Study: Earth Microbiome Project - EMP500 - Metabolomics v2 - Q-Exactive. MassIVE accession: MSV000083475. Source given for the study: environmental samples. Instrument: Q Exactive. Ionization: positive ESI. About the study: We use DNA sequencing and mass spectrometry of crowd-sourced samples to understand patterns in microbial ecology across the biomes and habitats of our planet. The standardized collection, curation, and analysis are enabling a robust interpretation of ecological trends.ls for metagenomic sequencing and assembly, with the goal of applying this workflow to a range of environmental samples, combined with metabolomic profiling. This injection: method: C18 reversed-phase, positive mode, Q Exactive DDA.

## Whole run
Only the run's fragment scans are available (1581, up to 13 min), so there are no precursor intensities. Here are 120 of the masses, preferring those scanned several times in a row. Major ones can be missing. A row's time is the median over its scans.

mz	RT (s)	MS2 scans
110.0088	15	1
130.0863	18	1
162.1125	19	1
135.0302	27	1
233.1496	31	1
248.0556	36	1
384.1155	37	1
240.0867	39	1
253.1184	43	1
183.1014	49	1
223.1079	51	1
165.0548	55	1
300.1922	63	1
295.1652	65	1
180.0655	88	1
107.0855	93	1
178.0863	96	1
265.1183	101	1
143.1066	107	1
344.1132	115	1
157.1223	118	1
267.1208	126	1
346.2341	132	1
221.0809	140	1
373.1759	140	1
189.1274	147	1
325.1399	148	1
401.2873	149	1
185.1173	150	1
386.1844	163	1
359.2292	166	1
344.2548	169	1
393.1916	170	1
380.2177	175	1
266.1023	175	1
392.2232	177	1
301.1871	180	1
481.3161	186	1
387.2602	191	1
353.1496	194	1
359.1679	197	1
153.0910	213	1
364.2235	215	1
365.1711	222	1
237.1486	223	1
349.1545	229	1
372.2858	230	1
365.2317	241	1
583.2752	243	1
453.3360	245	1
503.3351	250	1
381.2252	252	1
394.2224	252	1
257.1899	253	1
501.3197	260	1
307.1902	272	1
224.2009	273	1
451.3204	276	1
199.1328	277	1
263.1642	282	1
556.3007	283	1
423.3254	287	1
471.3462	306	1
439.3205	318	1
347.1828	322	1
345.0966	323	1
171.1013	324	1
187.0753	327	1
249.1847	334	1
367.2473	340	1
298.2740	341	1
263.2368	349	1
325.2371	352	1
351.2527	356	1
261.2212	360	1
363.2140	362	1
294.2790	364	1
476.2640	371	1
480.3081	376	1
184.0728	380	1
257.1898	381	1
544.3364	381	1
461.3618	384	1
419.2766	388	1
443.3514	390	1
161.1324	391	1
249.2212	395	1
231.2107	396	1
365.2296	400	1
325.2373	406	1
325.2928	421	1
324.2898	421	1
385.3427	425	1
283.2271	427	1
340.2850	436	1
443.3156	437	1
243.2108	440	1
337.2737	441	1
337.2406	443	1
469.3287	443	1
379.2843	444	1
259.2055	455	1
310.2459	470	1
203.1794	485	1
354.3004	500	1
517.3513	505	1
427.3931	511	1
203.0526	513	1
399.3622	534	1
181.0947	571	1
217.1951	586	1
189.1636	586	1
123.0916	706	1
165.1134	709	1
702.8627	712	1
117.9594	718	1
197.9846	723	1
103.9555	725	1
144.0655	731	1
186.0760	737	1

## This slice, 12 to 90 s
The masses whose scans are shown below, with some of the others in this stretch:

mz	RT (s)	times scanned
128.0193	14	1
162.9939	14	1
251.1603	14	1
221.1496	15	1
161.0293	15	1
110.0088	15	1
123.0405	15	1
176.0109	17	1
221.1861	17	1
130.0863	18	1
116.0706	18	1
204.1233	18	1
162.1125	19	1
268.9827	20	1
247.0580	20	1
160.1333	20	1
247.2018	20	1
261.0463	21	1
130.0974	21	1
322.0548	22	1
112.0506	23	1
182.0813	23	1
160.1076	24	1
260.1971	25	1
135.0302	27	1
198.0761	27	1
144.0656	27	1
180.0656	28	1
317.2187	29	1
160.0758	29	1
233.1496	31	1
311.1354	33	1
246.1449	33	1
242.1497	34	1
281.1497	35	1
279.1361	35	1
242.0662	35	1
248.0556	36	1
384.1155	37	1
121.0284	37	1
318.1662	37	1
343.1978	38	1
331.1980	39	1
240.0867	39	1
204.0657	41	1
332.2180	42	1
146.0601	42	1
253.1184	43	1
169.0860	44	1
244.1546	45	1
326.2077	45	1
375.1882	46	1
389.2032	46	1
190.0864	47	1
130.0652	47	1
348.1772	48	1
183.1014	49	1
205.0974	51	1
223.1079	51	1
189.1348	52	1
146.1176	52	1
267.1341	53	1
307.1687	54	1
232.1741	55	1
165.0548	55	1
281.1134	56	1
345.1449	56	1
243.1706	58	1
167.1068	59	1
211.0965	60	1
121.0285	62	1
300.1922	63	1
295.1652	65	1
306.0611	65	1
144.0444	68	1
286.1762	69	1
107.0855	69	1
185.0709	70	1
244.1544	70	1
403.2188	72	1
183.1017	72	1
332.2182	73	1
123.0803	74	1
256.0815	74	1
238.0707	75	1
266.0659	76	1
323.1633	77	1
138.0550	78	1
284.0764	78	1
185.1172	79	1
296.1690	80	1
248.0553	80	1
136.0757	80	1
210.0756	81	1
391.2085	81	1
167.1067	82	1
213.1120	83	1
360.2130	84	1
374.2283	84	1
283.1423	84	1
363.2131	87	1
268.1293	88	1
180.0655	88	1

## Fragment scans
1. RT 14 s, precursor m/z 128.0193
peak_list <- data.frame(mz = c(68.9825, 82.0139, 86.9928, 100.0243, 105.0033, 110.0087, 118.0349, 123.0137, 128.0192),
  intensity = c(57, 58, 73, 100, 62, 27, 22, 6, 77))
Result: Reads as magnesium adduct ion (MgC3H6NO3+). (p = 0.73)

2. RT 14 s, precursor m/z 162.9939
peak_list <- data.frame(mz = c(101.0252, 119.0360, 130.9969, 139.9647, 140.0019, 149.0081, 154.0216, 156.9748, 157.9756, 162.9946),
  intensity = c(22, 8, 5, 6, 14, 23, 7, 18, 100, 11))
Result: Reads as metal adduct ion. (p = 0.62)

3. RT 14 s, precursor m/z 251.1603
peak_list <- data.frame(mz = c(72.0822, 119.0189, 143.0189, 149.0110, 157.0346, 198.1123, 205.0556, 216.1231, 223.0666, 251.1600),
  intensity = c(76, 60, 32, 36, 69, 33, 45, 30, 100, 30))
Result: Ion formula C10H23N2O5+; adduct and structure open. This ion alone may not settle the call.

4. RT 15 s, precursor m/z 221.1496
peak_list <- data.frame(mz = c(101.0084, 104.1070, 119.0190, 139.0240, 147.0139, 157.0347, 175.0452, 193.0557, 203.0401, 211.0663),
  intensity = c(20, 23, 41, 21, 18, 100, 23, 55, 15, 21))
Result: Ion formula C9H21N2O4+; adduct and structure open. This ion alone may not settle the call. Some main peaks are unassigned, so the spectrum may be mixed.

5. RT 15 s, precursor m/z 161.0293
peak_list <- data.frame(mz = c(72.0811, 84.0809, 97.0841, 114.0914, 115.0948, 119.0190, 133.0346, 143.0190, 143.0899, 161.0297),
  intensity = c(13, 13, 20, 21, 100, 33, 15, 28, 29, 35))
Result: Reads as magnesium adduct ion (MgC4H9O5+). This scan alone may not settle the call. (p = 0.92)

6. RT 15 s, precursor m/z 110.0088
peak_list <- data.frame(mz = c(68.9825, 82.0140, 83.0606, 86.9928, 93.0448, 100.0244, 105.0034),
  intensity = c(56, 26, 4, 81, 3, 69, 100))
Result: Reads as magnesium adduct ion (MgC3H4NO2+). (p = 0.97)

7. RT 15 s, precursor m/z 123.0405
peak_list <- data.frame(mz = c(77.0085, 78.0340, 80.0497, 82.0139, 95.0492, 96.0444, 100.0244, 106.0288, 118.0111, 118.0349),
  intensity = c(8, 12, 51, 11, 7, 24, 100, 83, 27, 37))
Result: Reads as magnesium adduct ion (MgC4H7N2O+). This scan alone may not settle the call. (p = 0.90)

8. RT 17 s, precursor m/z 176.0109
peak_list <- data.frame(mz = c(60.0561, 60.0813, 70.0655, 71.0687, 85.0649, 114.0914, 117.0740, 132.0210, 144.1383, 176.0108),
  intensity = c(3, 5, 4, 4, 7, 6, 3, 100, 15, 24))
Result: Ion C7H7KNO2+, likely [M+K]+ of C7H7NO2; structure open. This ion alone may not settle the call. (p = 0.87).
Annotated peaks: 176.0108 precursor; 132.0210 C6H7KN+ (loss of CO2)

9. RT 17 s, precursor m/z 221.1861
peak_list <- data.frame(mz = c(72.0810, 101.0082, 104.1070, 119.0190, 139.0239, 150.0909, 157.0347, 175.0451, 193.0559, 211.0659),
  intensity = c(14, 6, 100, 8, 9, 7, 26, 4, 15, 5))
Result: Best ion formula, uncertain: C10H25N2O3+. This ion alone may not settle the call. (p = 0.55).
Annotated peaks: 104.1070 C5H14NO+ (loss of C5H11NO2); 72.0810 C4H10N+ (loss of C6H15NO3)

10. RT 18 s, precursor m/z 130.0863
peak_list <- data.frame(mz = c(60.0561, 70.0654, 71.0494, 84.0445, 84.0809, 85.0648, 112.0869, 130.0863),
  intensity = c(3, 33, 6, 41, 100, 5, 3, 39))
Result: Tentatively Pipecolic acid, O=C(O)C1CCCCN1 (C6H11NO2, [M+H]+). (p = 0.68).
Chance of each structure for C6H11NO2 [M+H]+: 0.68 Pipecolic acid, O=C(O)C1CCCCN1; 0.32 none of these
Annotated peaks: 130.0863 precursor; 85.0648 C5H9O+ (loss of CH3NO); 84.0809 C5H10N+ (loss of CH2O2); 84.0445 C4H6NO+ (loss of C2H6O); 71.0494 C4H7O+ (loss of C2H5NO); 70.0654 C4H8N+ (loss of C2H4O2)

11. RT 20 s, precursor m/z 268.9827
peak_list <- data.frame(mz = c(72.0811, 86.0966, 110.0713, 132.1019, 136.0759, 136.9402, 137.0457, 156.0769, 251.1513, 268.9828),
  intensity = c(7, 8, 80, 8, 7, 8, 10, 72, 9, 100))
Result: Mass differences fit C5H8O4 to 136.9402.

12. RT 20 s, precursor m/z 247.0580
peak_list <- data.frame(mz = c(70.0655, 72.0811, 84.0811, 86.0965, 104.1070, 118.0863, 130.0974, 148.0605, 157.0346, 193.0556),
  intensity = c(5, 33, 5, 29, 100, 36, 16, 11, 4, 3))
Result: Low-mass fragments fit 148.0605 C5H10NO4+, 130.0974 C5H12N3O+, 118.0863 C5H12NO2+, 86.0965 C5H12N+, 72.0811 C4H10N+.

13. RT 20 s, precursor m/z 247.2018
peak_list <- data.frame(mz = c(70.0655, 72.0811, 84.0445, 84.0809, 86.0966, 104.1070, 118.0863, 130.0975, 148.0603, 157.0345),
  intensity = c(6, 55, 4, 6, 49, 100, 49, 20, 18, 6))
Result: Best ion formula, uncertain: C12H27N2O3+. (p = 0.70).
Annotated peaks: 118.0863 C5H12NO2+ (loss of C7H15NO); 104.1070 C5H14NO+ (loss of C7H13NO2); 86.0966 C5H12N+ (loss of C7H15NO3); 84.0809 C5H10N+ (loss of C7H17NO3); 84.0445 C4H6NO+; 72.0811 C4H10N+ (loss of C8H17NO3); 70.0655 C4H8N+ (loss of C8H19NO3)

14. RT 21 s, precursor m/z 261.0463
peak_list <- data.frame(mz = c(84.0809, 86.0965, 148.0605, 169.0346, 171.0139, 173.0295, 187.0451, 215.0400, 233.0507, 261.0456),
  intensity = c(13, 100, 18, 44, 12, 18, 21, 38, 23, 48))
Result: Mass differences fit CO to 233.0507, CH2O2 to 215.0400, C2H2O3 to 187.0451.

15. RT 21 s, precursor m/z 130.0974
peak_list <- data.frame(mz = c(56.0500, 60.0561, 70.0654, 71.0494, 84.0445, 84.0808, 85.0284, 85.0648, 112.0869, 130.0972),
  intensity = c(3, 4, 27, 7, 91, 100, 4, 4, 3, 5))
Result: Ion formula C5H12N3O+; adduct and structure open. (p = 1.00).
Annotated peaks: 130.0972 precursor; 84.0445 C4H6NO+ (loss of CH6N2); 71.0494 C4H7O+ (loss of CH5N3); 70.0654 C4H8N+ (loss of CH4N2O)

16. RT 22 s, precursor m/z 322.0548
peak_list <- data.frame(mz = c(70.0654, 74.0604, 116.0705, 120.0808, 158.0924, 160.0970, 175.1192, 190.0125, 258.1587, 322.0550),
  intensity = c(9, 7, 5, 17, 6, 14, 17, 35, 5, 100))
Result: Mass differences fit C5H8O4 to 190.0125. Low-mass fragments fit 158.0924 C6H12N3O2+, 120.0808 C8H10N+, 116.0705 C5H10NO2+, 74.0604 C3H8NO+, 70.0654 C4H8N+.

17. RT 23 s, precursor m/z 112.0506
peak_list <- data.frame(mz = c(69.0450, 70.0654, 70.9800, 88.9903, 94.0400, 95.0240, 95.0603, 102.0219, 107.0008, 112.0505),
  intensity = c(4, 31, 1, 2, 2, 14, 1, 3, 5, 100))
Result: Ion C4H6N3O+, likely [M+H]+ of C4H5N3O; structure open.

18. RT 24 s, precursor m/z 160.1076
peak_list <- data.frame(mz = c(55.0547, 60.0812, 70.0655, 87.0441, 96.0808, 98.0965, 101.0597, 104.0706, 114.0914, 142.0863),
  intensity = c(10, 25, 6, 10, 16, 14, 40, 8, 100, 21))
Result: Best ion formula, uncertain: C6H14N3O2+. This scan alone may not settle the call.

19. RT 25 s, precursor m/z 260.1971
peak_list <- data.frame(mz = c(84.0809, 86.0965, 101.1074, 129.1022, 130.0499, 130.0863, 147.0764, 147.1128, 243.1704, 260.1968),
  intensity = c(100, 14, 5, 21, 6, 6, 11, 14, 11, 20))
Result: Tentatively H-Lys-Leu-OH, CC(C)CC(NC(=O)C(N)CCCCN)C(=O)O or a related isomer (C12H25N3O3, [M+H]+). (p = 0.57).
Annotated peaks: 260.1968 precursor; 243.1704 C12H23N2O3+ (loss of NH3); 147.0764 C5H11N2O3+ (loss of C7H15N); 130.0863 C6H12NO2+ (loss of C6H14N2O); 130.0499 C5H8NO3+ (loss of C7H18N2); 129.1022 C6H13N2O+ (loss of C6H13NO2); 101.1074 C5H13N2+ (loss of C7H13NO3); 86.0965 C5H12N+ (loss of C7H14N2O3); 84.0809 C5H10N+ (loss of C7H16N2O3)

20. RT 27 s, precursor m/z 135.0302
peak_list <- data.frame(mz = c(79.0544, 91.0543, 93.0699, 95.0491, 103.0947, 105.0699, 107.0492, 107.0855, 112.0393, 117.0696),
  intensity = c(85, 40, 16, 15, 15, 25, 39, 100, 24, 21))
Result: Best ion formula, uncertain: C5H3N4O+. This ion alone may not settle the call. Some main peaks are unassigned, so the spectrum may be mixed.

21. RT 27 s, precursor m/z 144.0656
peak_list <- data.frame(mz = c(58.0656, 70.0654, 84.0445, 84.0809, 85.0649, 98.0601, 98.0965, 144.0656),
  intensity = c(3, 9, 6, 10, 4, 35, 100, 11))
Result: Ion C6H10NO3+, likely [M+H]+ of C6H9NO3; structure open.

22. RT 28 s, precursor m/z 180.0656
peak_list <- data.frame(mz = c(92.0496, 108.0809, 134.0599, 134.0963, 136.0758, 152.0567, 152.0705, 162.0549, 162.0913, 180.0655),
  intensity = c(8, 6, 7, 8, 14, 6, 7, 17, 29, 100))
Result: Ion C9H10NO3+, likely [M+H]+ of C9H9NO3; structure open. (p = 0.90).
Chance of each structure for C9H9NO3 [M+H]+: 0.34 Adrenochrome, CN1CC(O)C2=CC(=O)C(=O)C=C21; 0.66 none of these
Annotated peaks: 180.0655 precursor; 162.0549 C9H8NO2+ (loss of H2O); 152.0705 C8H10NO2+ (loss of CO); 136.0758 C8H10NO+ (loss of CO2); 134.0599 C8H8NO+ (loss of CH2O2); 108.0809 C7H10N+ (loss of C2O3); 92.0496 C6H6N+ (loss of C3H4O3)

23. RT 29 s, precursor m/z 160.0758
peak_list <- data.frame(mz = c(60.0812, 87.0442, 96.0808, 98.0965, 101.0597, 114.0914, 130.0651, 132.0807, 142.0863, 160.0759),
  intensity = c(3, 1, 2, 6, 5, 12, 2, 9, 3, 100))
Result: Ion formula C10H10NO+; adduct and structure open. This scan alone may not settle the call.

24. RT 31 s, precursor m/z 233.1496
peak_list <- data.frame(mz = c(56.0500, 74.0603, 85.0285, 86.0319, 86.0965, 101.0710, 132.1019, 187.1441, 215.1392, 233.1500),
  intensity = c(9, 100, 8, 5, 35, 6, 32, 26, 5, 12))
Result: Ion C10H21N2O4+, likely [M+H]+ of C10H20N2O4; structure open. (p = 0.99).
Annotated peaks: 233.1500 precursor; 215.1392 C10H19N2O3+ (loss of H2O); 187.1441 C9H19N2O2+ (loss of CH2O2); 132.1019 C6H14NO2+ (loss of C4H7NO2); 101.0710 C4H9N2O+ (loss of C6H12O3); 86.0965 C5H12N+ (loss of C5H9NO4); 85.0285 C4H5O2+ (loss of C6H16N2O2); 74.0603 C3H8NO+ (loss of C7H13NO3); 56.0500 C3H6N+ (loss of C7H15NO4)

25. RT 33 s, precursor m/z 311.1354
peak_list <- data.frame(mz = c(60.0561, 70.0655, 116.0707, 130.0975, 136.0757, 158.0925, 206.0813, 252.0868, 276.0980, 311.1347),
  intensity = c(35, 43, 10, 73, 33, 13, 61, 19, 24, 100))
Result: Ion C13H19N4O5+, likely [M+H]+ of C13H18N4O5; structure open. (p = 0.73).
Annotated peaks: 311.1347 precursor; 276.0980 C13H14N3O4+ (loss of H2O + NH3); 252.0868 C12H14NO5+ (loss of CH5N3); 206.0813 C11H12NO3+ (loss of C2H7N3O2); 158.0925 C6H12N3O2+ (loss of C7H7NO3); 136.0757 C8H10NO+ (loss of C5H9N3O4); 130.0975 C5H12N3O+ (loss of C8H7NO4); 116.0707 C5H10NO2+ (loss of C8H9N3O3); 70.0655 C4H8N+

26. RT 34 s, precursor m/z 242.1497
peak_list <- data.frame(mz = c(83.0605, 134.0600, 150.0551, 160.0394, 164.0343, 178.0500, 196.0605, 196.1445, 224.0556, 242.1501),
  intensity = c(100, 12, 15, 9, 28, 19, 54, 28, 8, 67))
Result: Ion C11H20N3O3+, likely [M+H]+ of C11H19N3O3; structure open. This scan alone may not settle the call. (p = 0.82).
Chance of each structure for C11H19N3O3 [M+H]+: 0.09 CCC(C)C(NC(=O)C1CCC(N)=N1)C(=O)O (in silico); 0.08 CC(C)CC(NC(=O)C1CCC(N)=N1)C(=O)O (in silico); 0.83 none of these
Annotated peaks: 242.1501 precursor; 196.1445 C10H18N3O+ (loss of CH2O2); 150.0551 C8H8NO2+; 134.0600 C8H8NO+; 83.0605 C4H7N2+ (loss of C7H13NO3)

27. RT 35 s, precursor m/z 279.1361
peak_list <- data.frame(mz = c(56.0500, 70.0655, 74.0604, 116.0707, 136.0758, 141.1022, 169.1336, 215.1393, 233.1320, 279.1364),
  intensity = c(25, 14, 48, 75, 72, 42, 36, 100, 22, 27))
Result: Ion C14H19N2O4+, likely [M+H]+ of C14H18N2O4; structure open. (p = 0.71).
Annotated peaks: 279.1364 precursor; 141.1022 C7H13N2O+ (loss of C7H6O3); 136.0758 C8H10NO+ (loss of C6H9NO3); 116.0707 C5H10NO2+ (loss of C9H9NO2); 74.0604 C3H8NO+; 70.0655 C4H8N+; 56.0500 C3H6N+

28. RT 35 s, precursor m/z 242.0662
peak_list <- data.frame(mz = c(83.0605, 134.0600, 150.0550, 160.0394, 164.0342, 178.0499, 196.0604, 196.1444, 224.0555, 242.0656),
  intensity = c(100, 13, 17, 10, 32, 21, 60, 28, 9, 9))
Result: Ion C10H12NO6+, likely [M+H]+ of C10H11NO6; structure open. (p = 0.99).
Chance of each structure for C10H11NO6 [M+H]+: 0.15 O=C(O)c1ccc(O)c(NC(CO)C(=O)O)c1 (in silico); 0.85 none of these
Annotated peaks: 242.0656 precursor; 224.0555 C10H10NO5+ (loss of H2O); 196.0604 C9H10NO4+ (loss of CH2O2); 178.0499 C9H8NO3+ (loss of CH2O2 + H2O); 164.0342 C8H6NO3+ (loss of C2H6O3); 160.0394 C9H6NO2+; 150.0550 C8H8NO2+ (loss of C2H4O4); 134.0600 C8H8NO+ (loss of C2H4O5)

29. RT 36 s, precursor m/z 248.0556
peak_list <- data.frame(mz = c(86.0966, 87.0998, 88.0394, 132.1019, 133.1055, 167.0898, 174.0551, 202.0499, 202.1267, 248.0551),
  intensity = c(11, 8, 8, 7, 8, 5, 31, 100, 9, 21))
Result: Best ion formula, uncertain: C12H10NO5+. This ion alone may not settle the call. (p = 0.67).
Annotated peaks: 248.0551 precursor; 202.0499 C11H8NO3+ (loss of CH2O2); 174.0551 C10H8NO2+ (loss of C2H2O3)

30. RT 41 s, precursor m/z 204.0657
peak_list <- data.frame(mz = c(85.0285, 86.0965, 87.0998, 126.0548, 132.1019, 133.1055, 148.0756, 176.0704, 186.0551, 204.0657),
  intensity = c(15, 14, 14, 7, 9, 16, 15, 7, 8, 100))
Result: Ion formula C11H10NO3+; adduct and structure open. May be an in-source fragment.

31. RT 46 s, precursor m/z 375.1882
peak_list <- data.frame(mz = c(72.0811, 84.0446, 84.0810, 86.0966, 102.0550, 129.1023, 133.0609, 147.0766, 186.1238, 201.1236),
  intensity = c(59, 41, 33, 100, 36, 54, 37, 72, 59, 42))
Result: Ion C15H27N4O7+, likely [M+H]+ of C15H26N4O7; structure open. This scan alone may not settle the call. (p = 0.78).
Annotated peaks: 201.1236 C9H17N2O3+ (loss of C6H10N2O4); 186.1238 C8H16N3O2+ (loss of C7H11NO5); 147.0766 C5H11N2O3+; 133.0609 C4H9N2O3+; 129.1023 C6H13N2O+; 102.0550 C4H8NO2+; 86.0966 C5H12N+; 84.0810 C5H10N+; 84.0446 C4H6NO+; 72.0811 C4H10N+

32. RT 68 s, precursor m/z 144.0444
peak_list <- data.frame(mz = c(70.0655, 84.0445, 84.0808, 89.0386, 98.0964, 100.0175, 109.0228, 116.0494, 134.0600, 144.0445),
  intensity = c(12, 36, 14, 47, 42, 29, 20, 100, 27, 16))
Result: Ion formula C9H6NO+; adduct and structure open. (p = 1.00).
Chance of each structure for C9H7NO2 [M+H-H2O]+: 0.21 Indole-2-carboxylic acid, O=C(O)c1cc2ccccc2[nH]1; 0.79 none of these
Annotated peaks: 144.0445 precursor; 116.0494 C8H6N+ (loss of CO); 89.0386 C7H5+ (loss of C2HNO)

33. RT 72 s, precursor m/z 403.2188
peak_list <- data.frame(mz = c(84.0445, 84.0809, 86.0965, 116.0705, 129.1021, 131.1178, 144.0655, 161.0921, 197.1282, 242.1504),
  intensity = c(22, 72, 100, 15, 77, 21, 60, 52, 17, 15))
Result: Ion C17H31N4O7+, likely [M+H]+ of C17H30N4O7; structure open. (p = 0.99).
Annotated peaks: 242.1504 C11H20N3O3+ (loss of C6H11NO4); 197.1282 C10H17N2O2+; 161.0921 C6H13N2O3+; 144.0655 C6H10NO3+; 131.1178 C6H15N2O+; 129.1021 C6H13N2O+; 116.0705 C5H10NO2+; 86.0965 C5H12N+; 84.0809 C5H10N+; 84.0445 C4H6NO+

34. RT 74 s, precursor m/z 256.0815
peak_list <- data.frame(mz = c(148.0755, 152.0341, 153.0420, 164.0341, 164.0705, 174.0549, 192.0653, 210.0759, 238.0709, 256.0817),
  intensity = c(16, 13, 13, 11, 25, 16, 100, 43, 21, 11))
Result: Ion C11H14NO6+, likely [M+H]+ of C11H13NO6; structure open. (p = 1.00).
Chance of each structure for C11H13NO6 [M+H]+: 0.17 CC(O)C(Nc1cc(C(=O)O)ccc1O)C(=O)O (in silico); 0.83 none of these
Annotated peaks: 256.0817 precursor; 238.0709 C11H12NO5+ (loss of H2O); 210.0759 C10H12NO4+ (loss of CH2O2); 192.0653 C10H10NO3+ (loss of CH2O2 + H2O); 174.0549 C10H8NO2+; 164.0705 C9H10NO2+ (loss of C2H4O4); 164.0341 C8H6NO3+ (loss of C3H8O3); 153.0420 C7H7NO3+•; 152.0341 C7H6NO3+ (loss of C4H8O3); 148.0755 C9H10NO+ (loss of C2H4O5)

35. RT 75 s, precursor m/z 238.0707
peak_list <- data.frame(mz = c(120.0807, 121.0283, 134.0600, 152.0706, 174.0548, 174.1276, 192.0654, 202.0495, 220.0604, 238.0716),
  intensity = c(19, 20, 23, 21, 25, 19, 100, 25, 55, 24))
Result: Comes out with scan 34, and together they fit one molecule, C11H13NO6, as [M+H]+ there and [M+H-H2O]+ here. The ion is then C11H12NO5+.
Annotated peaks: 238.0716 precursor; 220.0604 C11H10NO4+ (loss of H2O); 202.0495 C11H8NO3+ (loss of 2 H2O); 192.0654 C10H10NO3+ (loss of CH2O2); 174.0548 C10H8NO2+ (loss of CH2O2 + H2O); 152.0706 C8H10NO2+ (loss of C3H2O3); 134.0600 C8H8NO+ (loss of C3H4O4); 121.0283 C7H5O2+ (loss of C4H7NO3); 120.0807 C8H10N+ (loss of C3H2O5)

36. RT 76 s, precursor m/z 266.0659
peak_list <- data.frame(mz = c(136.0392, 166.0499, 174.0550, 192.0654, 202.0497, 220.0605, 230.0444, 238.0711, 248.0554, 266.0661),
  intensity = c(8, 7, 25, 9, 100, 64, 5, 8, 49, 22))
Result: Ion formula C12H12NO6+; adduct and structure open. (p = 1.00).
Annotated peaks: 266.0661 precursor; 248.0554 C12H10NO5+ (loss of H2O); 238.0711 C11H12NO5+ (loss of CO); 230.0444 C12H8NO4+ (loss of 2 H2O); 220.0605 C11H10NO4+ (loss of CH2O2); 202.0497 C11H8NO3+ (loss of CH2O2 + H2O); 192.0654 C10H10NO3+ (loss of C2H2O3); 174.0550 C10H8NO2+ (loss of C2H4O4); 166.0499 C8H8NO3+ (loss of C4H4O3); 136.0392 C7H6NO2+ (loss of C5H6O4)

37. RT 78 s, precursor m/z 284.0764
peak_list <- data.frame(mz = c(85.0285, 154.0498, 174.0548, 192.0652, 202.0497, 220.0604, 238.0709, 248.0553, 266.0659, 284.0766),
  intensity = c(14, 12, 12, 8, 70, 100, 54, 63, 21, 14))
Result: Ion C12H14NO7+, likely [M+H]+ of C12H13NO7; structure open. (p = 1.00).
Chance of each structure for C12H13NO7 [M+H]+: 0.21 O=C(O)CCC(Nc1cc(C(=O)O)ccc1O)C(=O)O; 0.04 O=C(O)CCC(Nc1c(O)cccc1C(=O)O)C(=O)O; 0.75 none of these
Annotated peaks: 284.0766 precursor; 266.0659 C12H12NO6+ (loss of H2O); 248.0553 C12H10NO5+ (loss of 2 H2O); 238.0709 C11H12NO5+ (loss of CH2O2); 220.0604 C11H10NO4+ (loss of CH2O2 + H2O); 202.0497 C11H8NO3+; 192.0652 C10H10NO3+ (loss of C2H4O4); 174.0548 C10H8NO2+ (loss of C2H6O5); 154.0498 C7H8NO3+ (loss of C5H6O4); 85.0285 C4H5O2+ (loss of C8H9NO5)

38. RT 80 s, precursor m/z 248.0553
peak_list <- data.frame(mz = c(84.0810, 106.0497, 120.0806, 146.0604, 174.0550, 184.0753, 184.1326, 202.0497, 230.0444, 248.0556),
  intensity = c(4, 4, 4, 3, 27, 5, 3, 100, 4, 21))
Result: Comes out with scan 37, and together they fit one molecule, C12H13NO7, as [M+H]+ there and [M+H-2H2O]+ here. That would make the ion C12H10NO5+.
Annotated peaks: 248.0556 precursor; 202.0497 C11H8NO3+ (loss of CH2O2); 174.0550 C10H8NO2+ (loss of C2H2O3)

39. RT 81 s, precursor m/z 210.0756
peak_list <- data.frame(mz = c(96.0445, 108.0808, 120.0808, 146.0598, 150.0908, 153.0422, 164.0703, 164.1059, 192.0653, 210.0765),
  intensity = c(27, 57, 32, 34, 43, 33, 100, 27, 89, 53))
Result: Ion C10H12NO4+, likely [M+H]+ of C10H11NO4; structure open. (p = 0.79).
Annotated peaks: 210.0765 precursor; 192.0653 C10H10NO3+ (loss of H2O); 164.0703 C9H10NO2+ (loss of CH2O2); 153.0422 C7H7NO3+•; 146.0598 C9H8NO+ (loss of CH2O2 + H2O); 120.0808 C8H10N+ (loss of C2H2O4); 108.0808 C7H10N+ (loss of C3H2O4); 96.0445 C5H6NO+ (loss of C5H6O3)

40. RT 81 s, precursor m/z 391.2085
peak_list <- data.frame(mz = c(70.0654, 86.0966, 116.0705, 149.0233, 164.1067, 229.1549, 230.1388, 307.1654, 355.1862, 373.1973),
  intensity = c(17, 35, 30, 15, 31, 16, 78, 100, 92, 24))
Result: Ion C17H31N2O8+, likely [M+H]+ of C17H30N2O8; structure open. (p = 0.96). Likely class: Carboxylic acids and derivatives.
Chance of each structure for C17H30N2O8 [M+H]+: 0.15 CC(C)CC(NCC(=O)C(O)C(O)C(O)CO)C(=O)N1CCCC1C(=O)O (in silico); 0.85 none of these
Annotated peaks: 373.1973 C17H29N2O7+ (loss of H2O); 355.1862 C17H27N2O6+ (loss of 2 H2O); 307.1654 C16H23N2O4+; 230.1388 C11H20NO4+ (loss of C6H11NO4); 229.1549 C11H21N2O3+ (loss of C6H10O5); 164.1067 C10H14NO+; 149.0233 C8H5O3+; 116.0705 C5H10NO2+; 86.0966 C5H12N+; 70.0654 C4H8N+

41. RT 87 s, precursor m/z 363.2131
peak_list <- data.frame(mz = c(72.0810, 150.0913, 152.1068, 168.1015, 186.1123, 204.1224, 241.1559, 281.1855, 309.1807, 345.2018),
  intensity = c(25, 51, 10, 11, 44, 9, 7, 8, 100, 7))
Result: Ion C16H31N2O7+, likely [M+H]+ of C16H30N2O7; structure open. (p = 0.74).
Annotated peaks: 345.2018 C16H29N2O6+ (loss of H2O); 309.1807 C16H25N2O4+ (loss of 3 H2O); 281.1855 C15H25N2O3+; 204.1224 C9H18NO4+ (loss of C7H13NO3); 186.1123 C9H16NO3+ (loss of C7H15NO4); 168.1015 C9H14NO2+ (loss of C7H17NO5); 152.1068 C9H14NO+; 150.0913 C9H12NO+; 72.0810 C4H10N+

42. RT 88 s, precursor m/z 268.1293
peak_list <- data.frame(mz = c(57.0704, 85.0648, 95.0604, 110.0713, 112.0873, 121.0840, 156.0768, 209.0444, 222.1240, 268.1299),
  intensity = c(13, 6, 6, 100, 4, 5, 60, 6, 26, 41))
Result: Level 3: related to the [M+H]+ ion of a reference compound, CCCCC(=O)NC(Cc1c[nH]cn1)C(=O)O, with +CO (+27.9949 Da). That gives C12H17N3O4 ([M+H]+). The link is tentative.
Annotated peaks: 268.1299 precursor; 222.1240 C11H16N3O2+ (loss of CH2O2); 156.0768 C6H10N3O2+ (loss of C6H8O2); 112.0873 C5H10N3+ (loss of C7H8O4); 110.0713 C5H8N3+ (loss of C7H10O4); 95.0604 C5H7N2+ (loss of C7H11NO4); 85.0648 C5H9O+ (loss of C7H9N3O3); 57.0704 C4H9+

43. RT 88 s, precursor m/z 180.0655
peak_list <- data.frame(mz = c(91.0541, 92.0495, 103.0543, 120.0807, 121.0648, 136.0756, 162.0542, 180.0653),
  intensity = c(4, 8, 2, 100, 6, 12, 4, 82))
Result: Ion formula C9H10NO3+; adduct and structure open. (p = 0.99).
Annotated peaks: 180.0653 precursor; 136.0756 C8H10NO+ (loss of CO2); 121.0648 C8H9O+ (loss of CHNO2); 92.0495 C6H6N+ (loss of C3H4O3); 91.0541 C7H7+ (loss of C2H3NO3)

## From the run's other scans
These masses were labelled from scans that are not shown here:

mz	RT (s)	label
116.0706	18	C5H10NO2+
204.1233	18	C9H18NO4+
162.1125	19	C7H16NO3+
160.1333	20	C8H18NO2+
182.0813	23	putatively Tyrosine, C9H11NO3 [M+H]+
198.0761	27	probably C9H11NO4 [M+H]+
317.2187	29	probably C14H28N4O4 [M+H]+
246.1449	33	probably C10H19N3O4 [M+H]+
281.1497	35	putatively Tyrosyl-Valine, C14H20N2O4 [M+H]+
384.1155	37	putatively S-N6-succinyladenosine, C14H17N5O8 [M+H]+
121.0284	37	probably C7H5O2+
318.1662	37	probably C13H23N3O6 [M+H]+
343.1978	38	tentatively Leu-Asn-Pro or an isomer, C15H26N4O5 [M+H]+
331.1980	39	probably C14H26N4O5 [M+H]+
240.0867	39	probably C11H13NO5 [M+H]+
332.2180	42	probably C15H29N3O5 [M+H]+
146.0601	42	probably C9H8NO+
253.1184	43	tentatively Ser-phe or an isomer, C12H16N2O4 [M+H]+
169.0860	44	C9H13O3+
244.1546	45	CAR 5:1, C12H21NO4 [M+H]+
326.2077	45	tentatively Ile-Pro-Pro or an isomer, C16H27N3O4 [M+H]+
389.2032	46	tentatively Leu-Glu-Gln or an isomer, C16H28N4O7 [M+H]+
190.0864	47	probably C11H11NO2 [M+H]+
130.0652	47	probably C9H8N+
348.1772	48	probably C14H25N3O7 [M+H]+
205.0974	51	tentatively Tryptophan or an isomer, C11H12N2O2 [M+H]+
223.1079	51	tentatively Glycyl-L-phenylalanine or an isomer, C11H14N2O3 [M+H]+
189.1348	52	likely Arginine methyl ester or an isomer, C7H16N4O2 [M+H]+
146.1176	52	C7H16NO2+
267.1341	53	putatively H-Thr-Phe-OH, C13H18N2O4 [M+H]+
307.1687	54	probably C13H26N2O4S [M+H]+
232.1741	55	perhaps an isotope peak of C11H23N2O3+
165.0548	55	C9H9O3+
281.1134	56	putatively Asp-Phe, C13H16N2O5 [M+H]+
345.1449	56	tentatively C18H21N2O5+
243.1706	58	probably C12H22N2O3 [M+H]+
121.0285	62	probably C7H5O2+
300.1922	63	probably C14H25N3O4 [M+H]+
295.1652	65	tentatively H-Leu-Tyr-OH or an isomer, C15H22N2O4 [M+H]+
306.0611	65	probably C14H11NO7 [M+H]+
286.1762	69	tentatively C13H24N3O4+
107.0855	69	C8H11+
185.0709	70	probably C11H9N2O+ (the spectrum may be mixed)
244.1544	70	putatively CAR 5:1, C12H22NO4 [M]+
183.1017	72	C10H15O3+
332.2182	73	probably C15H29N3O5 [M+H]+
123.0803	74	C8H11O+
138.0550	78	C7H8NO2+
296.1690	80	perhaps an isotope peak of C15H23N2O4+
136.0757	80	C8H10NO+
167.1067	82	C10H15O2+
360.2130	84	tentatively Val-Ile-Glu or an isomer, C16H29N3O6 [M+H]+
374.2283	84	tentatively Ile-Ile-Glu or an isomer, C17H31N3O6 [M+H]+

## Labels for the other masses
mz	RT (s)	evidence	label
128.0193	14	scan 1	probably a magnesium adduct ion
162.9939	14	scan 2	probably a metal adduct ion
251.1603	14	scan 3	probably C10H23N2O5+
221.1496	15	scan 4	probably C9H21N2O4+ (the spectrum may be mixed)
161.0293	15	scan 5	probably a magnesium adduct ion
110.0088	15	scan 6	probably a magnesium adduct ion
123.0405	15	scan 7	probably a magnesium adduct ion
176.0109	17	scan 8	probably C7H7NO2 [M+K]+
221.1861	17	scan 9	tentatively C10H25N2O3+
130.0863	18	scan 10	tentatively Pipecolic acid, C6H11NO2 [M+H]+
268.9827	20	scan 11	no label
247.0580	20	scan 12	no label
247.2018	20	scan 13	tentatively C12H27N2O3+
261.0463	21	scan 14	no label
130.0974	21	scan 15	C5H12N3O+
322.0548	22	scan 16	no label
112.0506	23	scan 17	probably C4H5N3O [M+H]+
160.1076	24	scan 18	tentatively C6H14N3O2+
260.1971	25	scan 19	tentatively H-Lys-Leu-OH or an isomer, C12H25N3O3 [M+H]+
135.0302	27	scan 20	tentatively C5H3N4O+ (the spectrum may be mixed)
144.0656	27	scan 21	probably C6H9NO3 [M+H]+
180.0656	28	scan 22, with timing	probably [M+H-H2O]+ of the molecule that gives 198.0761 (C9H11NO4)
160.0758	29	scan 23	probably C10H10NO+
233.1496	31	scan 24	probably C10H20N2O4 [M+H]+
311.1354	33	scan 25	probably C13H18N4O5 [M+H]+
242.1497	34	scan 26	probably C11H19N3O3 [M+H]+
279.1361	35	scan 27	probably C14H18N2O4 [M+H]+
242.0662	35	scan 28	probably C10H11NO6 [M+H]+
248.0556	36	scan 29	tentatively C12H10NO5+
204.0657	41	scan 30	probably C11H10NO3+
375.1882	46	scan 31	probably C15H26N4O7 [M+H]+
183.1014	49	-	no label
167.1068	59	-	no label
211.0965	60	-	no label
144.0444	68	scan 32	C9H6NO+
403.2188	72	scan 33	probably C17H30N4O7 [M+H]+
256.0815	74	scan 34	probably C11H13NO6 [M+H]+
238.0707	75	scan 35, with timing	probably [M+H-H2O]+ of the molecule that gives 256.0815 (C11H13NO6)
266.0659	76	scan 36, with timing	probably [M+H-H2O]+ of the molecule that gives 284.0764 (C12H13NO7)
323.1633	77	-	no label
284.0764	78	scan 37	probably C12H13NO7 [M+H]+
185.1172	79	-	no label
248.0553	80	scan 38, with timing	probably [M+H-2H2O]+ of the molecule that gives 284.0764 (C12H13NO7)
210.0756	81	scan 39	probably C10H11NO4 [M+H]+
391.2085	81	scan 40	probably C17H30N2O8 [M+H]+
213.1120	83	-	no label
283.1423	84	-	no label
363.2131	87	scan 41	probably C16H30N2O7 [M+H]+
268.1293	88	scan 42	probably C12H17N3O4 [M+H]+
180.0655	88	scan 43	C9H10NO3+

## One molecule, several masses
- At 27 s, 2 masses probably come from one molecule, C9H11NO4: 198.0761 [M+H]+ and 180.0656 [M+H-H2O]+.
- At 74 s, 2 masses probably come from one molecule, C11H13NO6: 256.0815 [M+H]+ and 238.0707 [M+H-H2O]+.
- At 78 s, 3 masses probably come from one molecule, C12H13NO7: 284.0764 [M+H]+, 266.0659 [M+H-H2O]+ and 248.0553 [M+H-2H2O]+.